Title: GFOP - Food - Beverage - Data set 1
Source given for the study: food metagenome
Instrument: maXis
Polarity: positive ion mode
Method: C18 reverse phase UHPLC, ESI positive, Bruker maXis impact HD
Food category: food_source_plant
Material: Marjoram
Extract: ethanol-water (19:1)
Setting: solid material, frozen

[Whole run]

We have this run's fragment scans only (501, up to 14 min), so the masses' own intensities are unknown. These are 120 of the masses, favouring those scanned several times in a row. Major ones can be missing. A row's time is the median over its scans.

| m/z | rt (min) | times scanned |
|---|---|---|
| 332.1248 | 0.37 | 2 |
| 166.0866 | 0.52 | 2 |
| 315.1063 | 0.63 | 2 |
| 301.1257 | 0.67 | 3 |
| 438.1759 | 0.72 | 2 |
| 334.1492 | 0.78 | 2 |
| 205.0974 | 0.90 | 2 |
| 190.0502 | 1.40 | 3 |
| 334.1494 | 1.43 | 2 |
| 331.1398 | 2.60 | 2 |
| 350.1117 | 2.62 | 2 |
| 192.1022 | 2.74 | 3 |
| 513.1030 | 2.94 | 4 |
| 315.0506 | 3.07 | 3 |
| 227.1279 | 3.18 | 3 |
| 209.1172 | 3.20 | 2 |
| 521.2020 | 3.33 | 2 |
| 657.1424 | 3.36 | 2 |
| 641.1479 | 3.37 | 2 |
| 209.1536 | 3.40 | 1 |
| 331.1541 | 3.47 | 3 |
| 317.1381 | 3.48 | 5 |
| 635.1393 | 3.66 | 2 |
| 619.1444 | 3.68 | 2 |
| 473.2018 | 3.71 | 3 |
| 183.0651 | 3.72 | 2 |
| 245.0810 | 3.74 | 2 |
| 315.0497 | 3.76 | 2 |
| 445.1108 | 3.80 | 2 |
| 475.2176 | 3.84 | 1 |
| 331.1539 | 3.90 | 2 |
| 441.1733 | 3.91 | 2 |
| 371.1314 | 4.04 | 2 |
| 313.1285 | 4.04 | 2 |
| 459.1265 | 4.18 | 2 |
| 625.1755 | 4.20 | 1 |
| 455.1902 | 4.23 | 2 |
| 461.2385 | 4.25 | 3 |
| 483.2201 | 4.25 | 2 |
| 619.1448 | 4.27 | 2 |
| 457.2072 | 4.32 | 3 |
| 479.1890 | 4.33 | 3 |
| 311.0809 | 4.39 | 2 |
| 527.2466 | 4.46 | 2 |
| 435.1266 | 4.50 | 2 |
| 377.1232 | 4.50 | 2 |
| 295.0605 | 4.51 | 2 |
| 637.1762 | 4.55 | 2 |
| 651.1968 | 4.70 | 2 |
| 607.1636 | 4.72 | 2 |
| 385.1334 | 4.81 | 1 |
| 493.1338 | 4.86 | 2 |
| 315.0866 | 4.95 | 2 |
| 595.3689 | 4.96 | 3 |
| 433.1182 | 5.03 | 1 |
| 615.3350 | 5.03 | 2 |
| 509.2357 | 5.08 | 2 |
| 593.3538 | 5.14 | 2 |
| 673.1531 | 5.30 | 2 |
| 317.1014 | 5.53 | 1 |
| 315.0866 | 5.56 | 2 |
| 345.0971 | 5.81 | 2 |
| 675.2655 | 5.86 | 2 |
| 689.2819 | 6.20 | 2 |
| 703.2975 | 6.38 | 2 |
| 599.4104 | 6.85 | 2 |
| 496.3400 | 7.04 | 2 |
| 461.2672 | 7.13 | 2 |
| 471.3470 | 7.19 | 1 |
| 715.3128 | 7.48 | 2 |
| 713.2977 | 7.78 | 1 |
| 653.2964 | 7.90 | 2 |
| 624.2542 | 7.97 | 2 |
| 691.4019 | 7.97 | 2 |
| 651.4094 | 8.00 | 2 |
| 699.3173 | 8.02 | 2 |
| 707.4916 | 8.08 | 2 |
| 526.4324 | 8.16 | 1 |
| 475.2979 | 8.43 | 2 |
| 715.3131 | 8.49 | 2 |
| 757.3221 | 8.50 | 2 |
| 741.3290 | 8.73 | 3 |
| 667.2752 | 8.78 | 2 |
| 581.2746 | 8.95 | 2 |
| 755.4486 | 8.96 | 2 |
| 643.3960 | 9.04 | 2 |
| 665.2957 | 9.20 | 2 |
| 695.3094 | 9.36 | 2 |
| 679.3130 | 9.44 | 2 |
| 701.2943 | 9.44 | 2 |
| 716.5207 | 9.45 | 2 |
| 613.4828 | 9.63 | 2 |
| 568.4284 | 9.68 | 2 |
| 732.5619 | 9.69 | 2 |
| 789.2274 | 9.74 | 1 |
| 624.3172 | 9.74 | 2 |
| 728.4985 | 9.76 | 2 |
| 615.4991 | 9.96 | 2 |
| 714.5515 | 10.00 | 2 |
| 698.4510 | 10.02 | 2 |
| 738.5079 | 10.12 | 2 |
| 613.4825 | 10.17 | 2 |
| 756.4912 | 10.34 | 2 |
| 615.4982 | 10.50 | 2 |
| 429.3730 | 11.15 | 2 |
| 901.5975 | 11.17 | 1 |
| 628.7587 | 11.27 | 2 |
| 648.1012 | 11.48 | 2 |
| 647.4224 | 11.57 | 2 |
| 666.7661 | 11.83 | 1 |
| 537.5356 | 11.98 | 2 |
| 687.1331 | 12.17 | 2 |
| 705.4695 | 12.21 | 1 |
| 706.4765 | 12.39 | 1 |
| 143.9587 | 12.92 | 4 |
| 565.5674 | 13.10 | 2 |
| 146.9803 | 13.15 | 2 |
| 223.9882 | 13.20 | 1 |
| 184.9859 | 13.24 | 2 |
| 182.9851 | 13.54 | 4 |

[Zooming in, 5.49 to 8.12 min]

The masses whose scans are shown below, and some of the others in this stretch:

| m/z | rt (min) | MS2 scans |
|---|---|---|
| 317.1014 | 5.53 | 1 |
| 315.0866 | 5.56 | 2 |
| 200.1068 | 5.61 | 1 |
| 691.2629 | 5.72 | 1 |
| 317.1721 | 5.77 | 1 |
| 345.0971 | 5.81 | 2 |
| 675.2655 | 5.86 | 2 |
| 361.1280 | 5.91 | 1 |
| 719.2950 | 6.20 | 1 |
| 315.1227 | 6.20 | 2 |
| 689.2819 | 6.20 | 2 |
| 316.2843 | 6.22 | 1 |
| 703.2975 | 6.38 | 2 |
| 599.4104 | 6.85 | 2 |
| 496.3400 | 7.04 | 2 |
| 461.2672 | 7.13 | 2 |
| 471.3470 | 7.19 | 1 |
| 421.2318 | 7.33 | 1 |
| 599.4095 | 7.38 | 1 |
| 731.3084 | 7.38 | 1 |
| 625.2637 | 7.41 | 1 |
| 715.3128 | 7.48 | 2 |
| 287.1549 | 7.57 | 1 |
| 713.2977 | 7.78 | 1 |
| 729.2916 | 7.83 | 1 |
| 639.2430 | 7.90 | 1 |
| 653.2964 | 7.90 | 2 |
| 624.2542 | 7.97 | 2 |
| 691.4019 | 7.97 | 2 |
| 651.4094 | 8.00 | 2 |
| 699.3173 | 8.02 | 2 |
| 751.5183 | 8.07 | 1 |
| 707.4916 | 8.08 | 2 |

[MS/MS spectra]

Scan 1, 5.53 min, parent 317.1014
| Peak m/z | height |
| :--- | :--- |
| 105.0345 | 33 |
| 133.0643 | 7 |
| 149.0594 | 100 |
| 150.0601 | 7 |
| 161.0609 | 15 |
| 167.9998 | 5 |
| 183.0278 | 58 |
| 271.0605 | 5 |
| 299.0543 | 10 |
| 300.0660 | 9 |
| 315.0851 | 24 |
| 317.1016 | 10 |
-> C17H17O6+; most likely C17H16O6 as [M+H]+. No structure assigned. A better scan would help confirm this.
Peak formulas, by exact mass: 105.0345 = C7H5O+ | 133.0643 = C9H9O+ | 149.0594 = C9H9O2+ | 161.0609 = C10H9O2+ | 271.0605 = C15H11O5+ (loss of C2H6O) | 317.1016 = C17H17O6+ precursor

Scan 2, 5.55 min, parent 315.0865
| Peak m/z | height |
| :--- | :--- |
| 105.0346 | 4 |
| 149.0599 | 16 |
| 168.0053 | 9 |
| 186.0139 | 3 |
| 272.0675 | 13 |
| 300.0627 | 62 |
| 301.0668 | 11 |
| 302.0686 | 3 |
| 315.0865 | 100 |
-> [M+H]+ of C17H14O6; a weak lead is Pectolinarigenin, COc1ccc(-c2cc(=O)c3c(O)c(OC)c(O)cc3o2)cc1 or something close to it. Likely class: Flavonoids.
Peak formulas, by exact mass: 105.0346 = C7H5O+ | 149.0599 = C9H9O2+ | 168.0053 = C7H4O5+• | 272.0675 = C15H12O5+• | 300.0627 = C16H12O6+• | 315.0865 = C17H15O6+ precursor

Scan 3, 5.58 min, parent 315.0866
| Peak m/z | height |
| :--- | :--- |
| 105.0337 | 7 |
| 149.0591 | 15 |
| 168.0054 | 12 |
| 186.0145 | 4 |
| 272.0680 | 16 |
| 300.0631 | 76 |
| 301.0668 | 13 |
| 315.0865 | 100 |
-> [M+H]+ of C17H14O6; a weak lead is Pectolinarigenin, COc1ccc(-c2cc(=O)c3c(O)c(OC)c(O)cc3o2)cc1 or something close to it. Likely class: Flavonoids.
Peak formulas, by exact mass: 105.0337 = C7H5O+ | 149.0591 = C9H9O2+ | 168.0054 = C7H4O5+• | 272.0680 = C15H12O5+• | 300.0631 = C16H12O6+• | 315.0865 = C17H15O6+ precursor

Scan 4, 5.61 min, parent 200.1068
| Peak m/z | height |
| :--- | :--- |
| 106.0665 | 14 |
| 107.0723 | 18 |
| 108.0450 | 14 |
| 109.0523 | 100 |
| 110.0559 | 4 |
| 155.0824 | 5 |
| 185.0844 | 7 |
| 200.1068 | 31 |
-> C13H14NO+; most likely C13H13NO as [M+H]+. No structure assigned. Likely class: Benzene and substituted derivatives. A better scan would help confirm this.
Peak formulas, by exact mass: 107.0723 = C7H9N+• | 108.0450 = C6H6NO+ (loss of C7H8) | 109.0523 = C6H7NO+• | 200.1068 = C13H14NO+ precursor

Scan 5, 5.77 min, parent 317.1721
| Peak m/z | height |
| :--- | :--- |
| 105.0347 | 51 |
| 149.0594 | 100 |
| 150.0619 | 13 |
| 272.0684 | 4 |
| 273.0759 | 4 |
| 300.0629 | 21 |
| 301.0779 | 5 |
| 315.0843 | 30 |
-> C17H26NaO4+; most likely C17H26O4 as [M+Na]+. No structure assigned. Likely class: Phenols. Another ion of the same compound would help confirm this.
Peak formulas, by exact mass: 105.0347 = C7H5O+ | 149.0594 = C9H9O2+

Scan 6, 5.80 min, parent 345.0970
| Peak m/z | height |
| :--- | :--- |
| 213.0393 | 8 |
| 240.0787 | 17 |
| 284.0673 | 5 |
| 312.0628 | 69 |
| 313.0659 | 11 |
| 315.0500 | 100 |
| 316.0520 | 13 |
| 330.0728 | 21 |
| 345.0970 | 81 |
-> Likely Nevadensin, COc1ccc(-c2cc(=O)c3c(O)c(OC)c(O)c(OC)c3o2)cc1 (C18H16O7, [M+H]+). Likely class: Flavonoids.
Peak formulas, by exact mass: 213.0393 = C9H9O6+ | 240.0787 = C15H12O3+• | 312.0628 = C17H12O6+• | 315.0500 = C16H11O7+ (loss of C2H6) | 345.0970 = C18H17O7+ precursor
Ranked candidates for C18H16O7 [M+H]+: 0.78 Nevadensin, COc1ccc(-c2cc(=O)c3c(O)c(OC)c(O)c(OC)c3o2)cc1 | 0.22 not listed

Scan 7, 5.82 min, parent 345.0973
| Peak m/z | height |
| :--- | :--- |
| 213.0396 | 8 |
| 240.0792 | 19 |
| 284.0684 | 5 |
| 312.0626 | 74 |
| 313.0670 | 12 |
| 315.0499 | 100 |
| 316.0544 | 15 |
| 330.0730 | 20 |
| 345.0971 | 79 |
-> Formula C18H16O7, ion [M+H]+. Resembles Nevadensin (COc1ccc(-c2cc(=O)c3c(O)c(OC)c(O)c(OC)c3o2)cc1) but not peak for peak; possibly an isomer. Class: Phenylpropanoids and polyketides / Flavonoids.
Peak formulas, by exact mass: 213.0396 = C9H9O6+ | 312.0626 = C17H12O6+• | 315.0499 = C16H11O7+ (loss of C2H6) | 330.0730 = C17H14O7+• | 345.0971 = C18H17O7+ precursor

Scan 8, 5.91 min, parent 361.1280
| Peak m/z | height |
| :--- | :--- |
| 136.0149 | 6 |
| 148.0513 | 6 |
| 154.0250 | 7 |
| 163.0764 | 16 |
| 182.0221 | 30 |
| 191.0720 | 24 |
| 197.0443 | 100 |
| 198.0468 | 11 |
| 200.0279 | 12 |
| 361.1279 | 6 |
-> C19H21O7+; most likely C19H20O7 as [M+H]+. No structure assigned.
Peak formulas, by exact mass: 163.0764 = C10H11O2+ | 182.0221 = C8H6O5+• | 197.0443 = C9H9O5+ | 361.1279 = C19H21O7+ precursor
Ranked candidates for C19H20O7 [M+H]+: 0.15 COc1ccc(C2CC(=O)c3c(cc(OC)c(OC)c3O)O2)cc1OC | 0.04 COc1ccc(C2CC(=O)c3c(cc(OC)c(O)c3OC)O2)cc1OC | 0.81 not listed

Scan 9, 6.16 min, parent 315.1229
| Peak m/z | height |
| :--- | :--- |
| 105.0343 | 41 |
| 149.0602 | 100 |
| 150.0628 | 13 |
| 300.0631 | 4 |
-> Tentatively Diethylene glycol dibenzoate, O=C(OCCOCCOC(=O)c1ccccc1)c1ccccc1 (C18H18O5, [M+H]+).
Peak formulas, by exact mass: 105.0343 = C7H5O+ | 149.0602 = C9H9O2+
Ranked candidates for C18H18O5 [M+H]+: 0.69 Diethylene glycol dibenzoate, O=C(OCCOCCOC(=O)c1ccccc1)c1ccccc1 | 0.31 not listed

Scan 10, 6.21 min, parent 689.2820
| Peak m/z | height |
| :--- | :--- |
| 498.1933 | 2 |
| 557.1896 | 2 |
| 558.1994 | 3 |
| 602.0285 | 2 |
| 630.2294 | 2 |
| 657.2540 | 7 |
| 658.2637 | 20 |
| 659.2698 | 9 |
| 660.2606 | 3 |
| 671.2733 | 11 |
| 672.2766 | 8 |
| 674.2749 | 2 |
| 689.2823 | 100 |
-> Level 4: C36H43ClF2N2O7 | [M+H]+.
Peak formulas, by exact mass: 498.1933 = C27H29FNO7+ | 630.2294 = C33H37ClF2N2O6+• | 657.2540 = C35H40ClF2N2O6+ (loss of CH4O) | 658.2637 = C35H41ClF2N2O6+• | 671.2733 = C36H42ClF2N2O6+ (loss of H2O) | 672.2766 = C36H43ClF2N2O6+• | 689.2823 = C36H44ClF2N2O7+ precursor

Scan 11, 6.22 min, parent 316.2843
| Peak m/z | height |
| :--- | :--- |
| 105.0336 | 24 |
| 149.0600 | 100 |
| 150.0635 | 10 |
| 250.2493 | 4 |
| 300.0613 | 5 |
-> Tentative composition C18H38NO3+.

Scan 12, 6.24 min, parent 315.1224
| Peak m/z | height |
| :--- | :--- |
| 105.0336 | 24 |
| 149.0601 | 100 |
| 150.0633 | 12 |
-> Tentatively Diethylene glycol dibenzoate, O=C(OCCOCCOC(=O)c1ccccc1)c1ccccc1 (C18H18O5, [M+H]+).
Peak formulas, by exact mass: 105.0336 = C7H5O+ | 149.0601 = C9H9O2+
Ranked candidates for C18H18O5 [M+H]+: 0.69 Diethylene glycol dibenzoate, O=C(OCCOCCOC(=O)c1ccccc1)c1ccccc1 | 0.31 not listed

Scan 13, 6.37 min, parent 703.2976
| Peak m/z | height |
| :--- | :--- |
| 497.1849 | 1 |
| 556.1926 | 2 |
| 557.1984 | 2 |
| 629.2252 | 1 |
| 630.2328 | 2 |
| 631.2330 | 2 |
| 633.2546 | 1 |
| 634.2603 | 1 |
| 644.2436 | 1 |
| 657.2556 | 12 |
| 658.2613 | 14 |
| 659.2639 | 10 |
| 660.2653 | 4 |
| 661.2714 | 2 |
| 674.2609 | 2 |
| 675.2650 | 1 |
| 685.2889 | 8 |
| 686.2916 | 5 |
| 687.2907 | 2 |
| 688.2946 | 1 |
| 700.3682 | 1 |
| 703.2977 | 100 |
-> Neutral losses: H2O to 685.2889, C2H6O to 657.2556. No formula scored well. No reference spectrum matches.

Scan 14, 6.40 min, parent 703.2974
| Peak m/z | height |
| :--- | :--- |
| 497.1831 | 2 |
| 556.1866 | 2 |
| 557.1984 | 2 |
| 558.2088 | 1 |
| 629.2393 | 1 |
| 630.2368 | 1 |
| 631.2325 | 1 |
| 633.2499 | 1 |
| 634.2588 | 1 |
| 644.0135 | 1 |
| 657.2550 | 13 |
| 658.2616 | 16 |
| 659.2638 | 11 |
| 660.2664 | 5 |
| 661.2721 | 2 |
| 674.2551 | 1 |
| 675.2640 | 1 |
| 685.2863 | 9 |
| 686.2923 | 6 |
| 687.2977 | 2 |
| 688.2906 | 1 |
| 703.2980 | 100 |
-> Neutral losses: H2O to 685.2863, C2H6O to 657.2550. No formula scored well. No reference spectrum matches.

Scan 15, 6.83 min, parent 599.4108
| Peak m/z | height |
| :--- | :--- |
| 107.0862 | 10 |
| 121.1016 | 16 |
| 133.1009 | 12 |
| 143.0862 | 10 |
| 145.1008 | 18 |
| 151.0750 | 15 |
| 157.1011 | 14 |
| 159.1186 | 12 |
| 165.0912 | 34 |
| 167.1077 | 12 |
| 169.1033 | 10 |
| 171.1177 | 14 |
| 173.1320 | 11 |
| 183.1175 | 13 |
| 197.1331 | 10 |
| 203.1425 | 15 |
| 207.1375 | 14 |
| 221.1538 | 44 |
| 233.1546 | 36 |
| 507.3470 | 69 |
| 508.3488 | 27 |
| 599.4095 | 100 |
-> Tentative composition C40H55O4+.
Peak formulas, by exact mass: 107.0862 = C8H11+ | 121.1016 = C9H13+ | 133.1009 = C10H13+ | 143.0862 = C11H11+ | 145.1008 = C11H13+ | 151.0750 = C9H11O2+ | 157.1011 = C12H13+ | 165.0912 = C10H13O2+ | 167.1077 = C10H15O2+ | 171.1177 = C13H15+ | 173.1320 = C13H17+ | 183.1175 = C14H15+ | 197.1331 = C15H17+ | 203.1425 = C14H19O+ | 207.1375 = C13H19O2+ | 221.1538 = C14H21O2+ | 233.1546 = C15H21O2+ | 507.3470 = C33H47O4+ (loss of C7H8) | 599.4095 = C40H55O4+ precursor

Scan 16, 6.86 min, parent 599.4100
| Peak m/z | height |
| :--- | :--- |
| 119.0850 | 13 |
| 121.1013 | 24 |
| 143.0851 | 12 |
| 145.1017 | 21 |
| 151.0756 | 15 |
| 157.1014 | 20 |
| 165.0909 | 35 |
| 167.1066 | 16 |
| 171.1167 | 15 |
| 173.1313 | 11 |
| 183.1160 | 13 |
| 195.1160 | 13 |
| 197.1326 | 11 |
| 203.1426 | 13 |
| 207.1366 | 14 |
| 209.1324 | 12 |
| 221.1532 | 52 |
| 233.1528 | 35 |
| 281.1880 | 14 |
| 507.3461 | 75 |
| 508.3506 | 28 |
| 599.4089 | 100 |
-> The ion is C40H55O4+. Likely class: Prenol lipids.
Peak formulas, by exact mass: 119.0850 = C9H11+ | 121.1013 = C9H13+ | 143.0851 = C11H11+ | 145.1017 = C11H13+ | 151.0756 = C9H11O2+ | 157.1014 = C12H13+ | 165.0909 = C10H13O2+ | 167.1066 = C10H15O2+ | 171.1167 = C13H15+ | 197.1326 = C15H17+ | 203.1426 = C14H19O+ | 209.1324 = C16H17+ | 221.1532 = C14H21O2+ | 507.3461 = C33H47O4+ (loss of C7H8) | 599.4089 = C40H55O4+ precursor

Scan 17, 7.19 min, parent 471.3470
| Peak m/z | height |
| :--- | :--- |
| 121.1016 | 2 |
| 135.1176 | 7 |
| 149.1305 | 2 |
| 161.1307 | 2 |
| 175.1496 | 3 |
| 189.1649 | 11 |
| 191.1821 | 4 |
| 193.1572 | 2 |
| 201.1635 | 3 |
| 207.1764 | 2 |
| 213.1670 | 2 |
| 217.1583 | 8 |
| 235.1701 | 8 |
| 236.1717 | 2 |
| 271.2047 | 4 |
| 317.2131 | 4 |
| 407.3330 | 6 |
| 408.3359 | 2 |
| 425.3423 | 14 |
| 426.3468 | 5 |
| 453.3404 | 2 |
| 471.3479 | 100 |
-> Tentatively enoxolone, CC1(C(=O)O)CCC2(C)CCC3(C)C(=CC(=O)C4C5(C)CCC(O)C(C)(C)C5CCC43C)C2C1 (C30H46O4, [M+H]+).
Peak formulas, by exact mass: 121.1016 = C9H13+ | 135.1176 = C10H15+ | 189.1649 = C14H21+ | 201.1635 = C15H21+ | 217.1583 = C15H21O+ | 235.1701 = C15H23O2+ | 407.3330 = C29H43O+ (loss of CH2O2 + H2O) | 425.3423 = C29H45O2+ (loss of CH2O2) | 471.3479 = C30H47O4+ precursor
Ranked candidates for C30H46O4 [M+H]+: 0.59 enoxolone, CC1(C(=O)O)CCC2(C)CCC3(C)C(=CC(=O)C4C5(C)CCC(O)C(C)(C)C5CCC43C)C2C1 | 0.07 Obtusilin, CC1CCC2(C(=O)O)CCC3(C)C(=CC(=O)C4C5(C)CCC(O)C(C)(C)C5CCC43C)C2C1C | 0.05 CC1(C)CCC2(C(=O)O)CCC3(C)C(=CC(=O)C4C5(C)CCC(O)C(C)(C)C5CCC43C)C2C1 | 0.29 not listed

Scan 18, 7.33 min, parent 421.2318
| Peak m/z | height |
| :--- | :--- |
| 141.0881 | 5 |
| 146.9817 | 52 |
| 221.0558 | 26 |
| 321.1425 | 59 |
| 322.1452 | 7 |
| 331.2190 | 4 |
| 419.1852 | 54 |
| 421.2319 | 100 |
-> The ion is C18H39NaO7P+. A better scan would help confirm this.

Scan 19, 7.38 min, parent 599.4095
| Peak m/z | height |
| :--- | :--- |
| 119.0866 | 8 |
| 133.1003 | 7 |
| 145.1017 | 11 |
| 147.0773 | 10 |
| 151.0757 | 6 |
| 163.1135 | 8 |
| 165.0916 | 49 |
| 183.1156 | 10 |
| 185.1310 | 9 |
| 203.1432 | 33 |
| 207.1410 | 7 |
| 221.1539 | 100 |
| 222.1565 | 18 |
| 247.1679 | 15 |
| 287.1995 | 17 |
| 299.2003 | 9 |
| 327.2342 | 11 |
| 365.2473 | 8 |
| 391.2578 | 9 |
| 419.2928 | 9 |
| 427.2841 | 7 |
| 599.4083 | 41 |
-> By mass alone: 165.0916 C10H13O2+, 147.0773 C5H11N2O3+, 145.1017 C11H13+. No formula scored well. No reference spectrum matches.

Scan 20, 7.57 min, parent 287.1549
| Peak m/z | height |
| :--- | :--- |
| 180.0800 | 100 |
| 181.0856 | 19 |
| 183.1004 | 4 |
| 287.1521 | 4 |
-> Tentative composition C20H19N2+. A better scan would help confirm this.

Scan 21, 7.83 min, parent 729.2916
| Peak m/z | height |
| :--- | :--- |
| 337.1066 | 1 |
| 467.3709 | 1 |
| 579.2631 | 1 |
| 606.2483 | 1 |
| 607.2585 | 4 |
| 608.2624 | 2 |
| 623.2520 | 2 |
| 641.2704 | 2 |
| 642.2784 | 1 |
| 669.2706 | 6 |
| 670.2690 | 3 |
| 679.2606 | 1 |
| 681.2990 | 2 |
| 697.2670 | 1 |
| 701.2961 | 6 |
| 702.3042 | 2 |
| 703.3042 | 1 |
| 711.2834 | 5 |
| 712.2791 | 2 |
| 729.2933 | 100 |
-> Neutral losses: H2O to 711.2834, CO to 701.2961, CH4O to 697.2670, C2H4O2 to 669.2706. No formula scored well. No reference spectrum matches.

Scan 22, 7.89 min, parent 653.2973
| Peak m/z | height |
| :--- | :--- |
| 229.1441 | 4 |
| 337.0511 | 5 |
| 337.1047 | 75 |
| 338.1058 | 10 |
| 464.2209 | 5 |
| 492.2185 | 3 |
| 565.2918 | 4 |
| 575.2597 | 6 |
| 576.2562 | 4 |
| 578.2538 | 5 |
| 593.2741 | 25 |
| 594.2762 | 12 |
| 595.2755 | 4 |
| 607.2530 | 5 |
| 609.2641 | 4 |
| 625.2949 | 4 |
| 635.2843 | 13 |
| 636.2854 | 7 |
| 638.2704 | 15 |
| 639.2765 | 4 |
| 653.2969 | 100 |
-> Tentative composition C37H41N4O7+.

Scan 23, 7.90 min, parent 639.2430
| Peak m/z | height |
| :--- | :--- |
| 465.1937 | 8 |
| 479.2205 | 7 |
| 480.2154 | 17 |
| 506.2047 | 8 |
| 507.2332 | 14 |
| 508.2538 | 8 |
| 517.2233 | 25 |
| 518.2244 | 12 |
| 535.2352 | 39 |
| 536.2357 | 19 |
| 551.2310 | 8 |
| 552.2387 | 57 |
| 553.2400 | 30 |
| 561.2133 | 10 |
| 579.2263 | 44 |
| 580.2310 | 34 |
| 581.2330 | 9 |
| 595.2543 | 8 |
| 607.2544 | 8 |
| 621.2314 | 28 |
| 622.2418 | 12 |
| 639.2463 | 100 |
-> C35H35N4O8+; most likely C35H34N4O8 as [M+H]+. No structure assigned. Likely class: Tetrapyrroles and derivatives.
Peak formulas, by exact mass: 465.1937 = C28H25N4O3+ | 479.2205 = C27H31N2O6+ | 506.2047 = C28H30N2O7+• | 551.2310 = C32H31N4O5+ (loss of C3H4O3) | 552.2387 = C34H34NO6+ (loss of CHN3O2) | 561.2133 = C33H29N4O5+ (loss of C2H6O3) | 579.2263 = C33H31N4O6+ (loss of C2H4O2) | 580.2310 = C33H32N4O6+• | 595.2543 = C34H35N4O6+ (loss of CO2) | 622.2418 = C35H34N4O7+• | 639.2463 = C35H35N4O8+ precursor

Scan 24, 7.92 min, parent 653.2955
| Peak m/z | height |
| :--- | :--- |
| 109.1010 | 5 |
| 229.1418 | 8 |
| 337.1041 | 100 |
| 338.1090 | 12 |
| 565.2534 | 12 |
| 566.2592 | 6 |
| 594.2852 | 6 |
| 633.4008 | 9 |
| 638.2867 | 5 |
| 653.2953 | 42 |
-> Tentative composition C37H41N4O7+. A better scan would help confirm this.
Peak formulas, by exact mass: 109.1010 = C8H13+ | 337.1041 = C15H17N2O7+ | 653.2953 = C37H41N4O7+ precursor

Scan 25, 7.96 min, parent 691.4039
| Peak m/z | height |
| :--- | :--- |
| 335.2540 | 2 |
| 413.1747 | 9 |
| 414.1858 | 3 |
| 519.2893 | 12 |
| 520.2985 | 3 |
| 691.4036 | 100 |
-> Tentative composition C36H60NaO11+. A better scan would help confirm this.

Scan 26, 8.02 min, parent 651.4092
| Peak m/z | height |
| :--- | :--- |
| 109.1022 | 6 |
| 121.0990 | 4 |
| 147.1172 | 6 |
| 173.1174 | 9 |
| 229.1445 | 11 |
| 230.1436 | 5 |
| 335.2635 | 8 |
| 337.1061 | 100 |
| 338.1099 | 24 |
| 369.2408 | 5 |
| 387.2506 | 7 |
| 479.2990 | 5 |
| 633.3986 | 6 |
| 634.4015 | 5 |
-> By mass alone: 173.1174 C9H17O3+, 147.1172 C11H15+. No formula scored well. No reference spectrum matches.

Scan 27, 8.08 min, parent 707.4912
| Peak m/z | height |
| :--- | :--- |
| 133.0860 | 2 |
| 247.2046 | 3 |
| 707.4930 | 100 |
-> C35H72NaO12+; most likely C35H72O12 as [M+Na]+. No structure assigned. Likely class: Organooxygen compounds. Another ion of the same compound would help confirm this.
Peak formulas, by exact mass: 133.0860 = C6H13O3+ | 707.4930 = C35H72NaO12+ precursor

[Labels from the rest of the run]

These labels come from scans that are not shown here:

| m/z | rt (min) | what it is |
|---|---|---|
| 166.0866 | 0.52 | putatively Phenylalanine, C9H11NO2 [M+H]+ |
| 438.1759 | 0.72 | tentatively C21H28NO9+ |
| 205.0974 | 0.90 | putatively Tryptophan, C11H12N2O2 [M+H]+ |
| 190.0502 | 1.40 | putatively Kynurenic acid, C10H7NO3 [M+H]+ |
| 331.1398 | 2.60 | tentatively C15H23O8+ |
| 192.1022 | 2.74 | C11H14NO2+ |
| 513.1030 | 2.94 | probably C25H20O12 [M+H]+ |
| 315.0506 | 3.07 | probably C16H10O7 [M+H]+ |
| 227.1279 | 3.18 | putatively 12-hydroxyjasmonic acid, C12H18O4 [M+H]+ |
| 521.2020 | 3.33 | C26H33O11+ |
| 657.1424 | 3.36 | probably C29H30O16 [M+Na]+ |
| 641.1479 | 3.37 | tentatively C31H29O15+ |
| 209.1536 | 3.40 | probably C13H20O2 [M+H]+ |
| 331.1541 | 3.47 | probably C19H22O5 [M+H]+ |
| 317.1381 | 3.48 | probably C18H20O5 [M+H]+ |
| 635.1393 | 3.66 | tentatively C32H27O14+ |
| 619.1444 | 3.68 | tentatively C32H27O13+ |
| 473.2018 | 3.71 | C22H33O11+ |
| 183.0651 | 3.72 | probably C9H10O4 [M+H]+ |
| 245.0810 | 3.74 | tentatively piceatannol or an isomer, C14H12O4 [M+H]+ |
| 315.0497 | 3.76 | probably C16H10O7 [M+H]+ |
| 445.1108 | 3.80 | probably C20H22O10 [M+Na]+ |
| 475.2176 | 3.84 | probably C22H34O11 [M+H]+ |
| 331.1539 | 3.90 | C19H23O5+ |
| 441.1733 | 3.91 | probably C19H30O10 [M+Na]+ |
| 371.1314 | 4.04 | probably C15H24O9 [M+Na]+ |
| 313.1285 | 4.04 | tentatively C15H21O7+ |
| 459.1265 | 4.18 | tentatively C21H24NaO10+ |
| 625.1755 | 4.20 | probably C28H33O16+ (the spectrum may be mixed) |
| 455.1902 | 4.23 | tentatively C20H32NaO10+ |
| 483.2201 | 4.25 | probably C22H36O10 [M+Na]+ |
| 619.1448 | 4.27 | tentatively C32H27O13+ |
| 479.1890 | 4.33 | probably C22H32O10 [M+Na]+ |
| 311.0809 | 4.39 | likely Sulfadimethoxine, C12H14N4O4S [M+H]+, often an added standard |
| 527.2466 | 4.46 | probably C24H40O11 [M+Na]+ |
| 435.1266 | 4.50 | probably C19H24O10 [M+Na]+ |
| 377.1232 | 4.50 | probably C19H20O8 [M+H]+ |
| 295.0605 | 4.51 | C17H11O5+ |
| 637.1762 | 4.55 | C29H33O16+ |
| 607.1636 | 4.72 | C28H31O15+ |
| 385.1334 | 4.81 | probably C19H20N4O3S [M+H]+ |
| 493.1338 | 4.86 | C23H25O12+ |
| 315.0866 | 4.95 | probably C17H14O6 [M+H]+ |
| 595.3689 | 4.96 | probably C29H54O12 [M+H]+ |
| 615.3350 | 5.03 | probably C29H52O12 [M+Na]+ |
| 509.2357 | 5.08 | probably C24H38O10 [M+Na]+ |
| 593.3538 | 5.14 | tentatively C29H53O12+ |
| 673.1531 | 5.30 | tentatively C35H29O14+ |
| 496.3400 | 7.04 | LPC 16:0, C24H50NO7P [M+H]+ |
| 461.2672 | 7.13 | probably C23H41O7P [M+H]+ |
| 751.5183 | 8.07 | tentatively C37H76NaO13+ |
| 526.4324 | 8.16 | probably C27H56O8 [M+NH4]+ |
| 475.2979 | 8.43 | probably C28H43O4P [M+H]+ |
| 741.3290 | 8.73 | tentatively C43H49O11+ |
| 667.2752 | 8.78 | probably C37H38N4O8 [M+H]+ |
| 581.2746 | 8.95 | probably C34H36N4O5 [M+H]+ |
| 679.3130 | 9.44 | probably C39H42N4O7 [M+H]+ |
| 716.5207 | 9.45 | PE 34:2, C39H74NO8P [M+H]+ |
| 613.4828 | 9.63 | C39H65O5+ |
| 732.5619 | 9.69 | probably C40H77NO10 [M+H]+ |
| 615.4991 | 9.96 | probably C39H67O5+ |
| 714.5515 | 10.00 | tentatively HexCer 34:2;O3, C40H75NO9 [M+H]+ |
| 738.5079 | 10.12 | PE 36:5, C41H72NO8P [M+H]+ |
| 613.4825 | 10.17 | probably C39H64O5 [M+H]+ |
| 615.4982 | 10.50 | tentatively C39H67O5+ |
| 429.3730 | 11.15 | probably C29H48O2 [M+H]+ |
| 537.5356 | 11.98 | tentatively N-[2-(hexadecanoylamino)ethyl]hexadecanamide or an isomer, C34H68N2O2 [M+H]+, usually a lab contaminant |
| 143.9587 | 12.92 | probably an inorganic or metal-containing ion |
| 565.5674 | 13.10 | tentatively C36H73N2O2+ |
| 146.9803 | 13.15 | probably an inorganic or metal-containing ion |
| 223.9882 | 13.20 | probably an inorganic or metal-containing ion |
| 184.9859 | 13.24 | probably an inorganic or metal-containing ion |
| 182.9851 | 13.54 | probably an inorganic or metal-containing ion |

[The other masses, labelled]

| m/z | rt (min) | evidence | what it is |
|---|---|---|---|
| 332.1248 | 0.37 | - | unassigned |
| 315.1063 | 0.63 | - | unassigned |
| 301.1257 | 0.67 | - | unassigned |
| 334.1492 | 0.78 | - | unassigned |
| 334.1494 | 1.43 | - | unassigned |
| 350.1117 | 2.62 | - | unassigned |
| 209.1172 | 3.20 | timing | probably [M+H-H2O]+ of the molecule that gives 227.1279 (putatively 12-hydroxyjasmonic acid) |
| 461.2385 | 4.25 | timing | probably [M+H]+ of the molecule that gives 483.2201 (C22H36O10) |
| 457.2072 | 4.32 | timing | probably [M+H]+ of the molecule that gives 479.1890 (C22H32O10) |
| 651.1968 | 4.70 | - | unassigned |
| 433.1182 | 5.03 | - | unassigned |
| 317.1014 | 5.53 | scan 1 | probably C17H16O6 [M+H]+ |
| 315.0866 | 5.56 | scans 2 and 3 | tentatively Pectolinarigenin or an isomer, C17H14O6 [M+H]+ |
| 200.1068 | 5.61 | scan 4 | probably C13H13NO [M+H]+ |
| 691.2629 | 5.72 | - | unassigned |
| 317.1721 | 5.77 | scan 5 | probably C17H26O4 [M+Na]+ |
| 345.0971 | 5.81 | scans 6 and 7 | likely Nevadensin, C18H16O7 [M+H]+ |
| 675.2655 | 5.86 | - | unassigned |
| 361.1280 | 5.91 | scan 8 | probably C19H20O7 [M+H]+ |
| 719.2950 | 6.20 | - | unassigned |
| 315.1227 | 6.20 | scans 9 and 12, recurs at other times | tentatively Diethylene glycol dibenzoate, C18H18O5 [M+H]+, usually a lab contaminant (perhaps background, or a peak's tail) |
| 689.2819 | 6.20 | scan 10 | probably C36H43ClF2N2O7 [M+H]+ |
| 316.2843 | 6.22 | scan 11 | tentatively C18H38NO3+ |
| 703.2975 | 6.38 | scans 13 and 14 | unassigned |
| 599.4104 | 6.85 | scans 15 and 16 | tentatively C40H55O4+ |
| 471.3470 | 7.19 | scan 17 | tentatively enoxolone, C30H46O4 [M+H]+ |
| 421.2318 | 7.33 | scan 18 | probably C18H39NaO7P+ |
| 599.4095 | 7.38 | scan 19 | unassigned |
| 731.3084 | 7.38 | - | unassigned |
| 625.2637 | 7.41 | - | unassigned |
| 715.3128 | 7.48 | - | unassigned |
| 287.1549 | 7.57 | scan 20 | tentatively C20H19N2+ |
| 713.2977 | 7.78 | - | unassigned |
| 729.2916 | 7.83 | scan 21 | unassigned |
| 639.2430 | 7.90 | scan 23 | probably C35H34N4O8 [M+H]+ |
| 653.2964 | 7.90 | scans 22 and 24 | tentatively C37H41N4O7+ |
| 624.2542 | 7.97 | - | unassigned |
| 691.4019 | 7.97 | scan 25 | tentatively C36H60NaO11+ |
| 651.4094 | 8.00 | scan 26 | unassigned |
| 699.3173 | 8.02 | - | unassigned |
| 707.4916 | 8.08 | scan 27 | probably C35H72O12 [M+Na]+ |
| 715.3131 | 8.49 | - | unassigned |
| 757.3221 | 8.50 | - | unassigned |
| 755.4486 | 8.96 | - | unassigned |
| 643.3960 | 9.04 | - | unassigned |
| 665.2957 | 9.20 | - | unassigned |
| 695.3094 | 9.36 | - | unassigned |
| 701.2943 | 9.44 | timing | probably [M+Na]+ of the molecule that gives 679.3130 (C39H42N4O7) |
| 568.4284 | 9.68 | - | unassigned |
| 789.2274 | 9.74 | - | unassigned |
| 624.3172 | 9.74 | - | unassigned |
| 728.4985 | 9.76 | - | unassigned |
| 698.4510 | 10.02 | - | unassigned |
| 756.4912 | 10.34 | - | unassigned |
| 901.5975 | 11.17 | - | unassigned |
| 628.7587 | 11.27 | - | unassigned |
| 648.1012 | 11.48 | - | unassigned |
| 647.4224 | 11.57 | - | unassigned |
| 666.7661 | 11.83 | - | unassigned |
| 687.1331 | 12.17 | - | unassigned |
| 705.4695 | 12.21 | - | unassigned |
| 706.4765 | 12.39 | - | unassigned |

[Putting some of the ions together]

- At 3.18 min, 2 masses probably come from one molecule, putatively 12-hydroxyjasmonic acid (C12H18O4): 227.1279 [M+H]+ and 209.1172 [M+H-H2O]+.
- At 4.25 min, 2 masses probably come from one molecule, C22H36O10: 483.2201 [M+Na]+ and 461.2385 [M+H]+.
- At 4.33 min, 2 masses probably come from one molecule, C22H32O10: 479.1890 [M+Na]+ and 457.2072 [M+H]+.
- At 9.44 min, 2 masses probably come from one molecule, C39H42N4O7: 679.3130 [M+H]+ and 701.2943 [M+Na]+.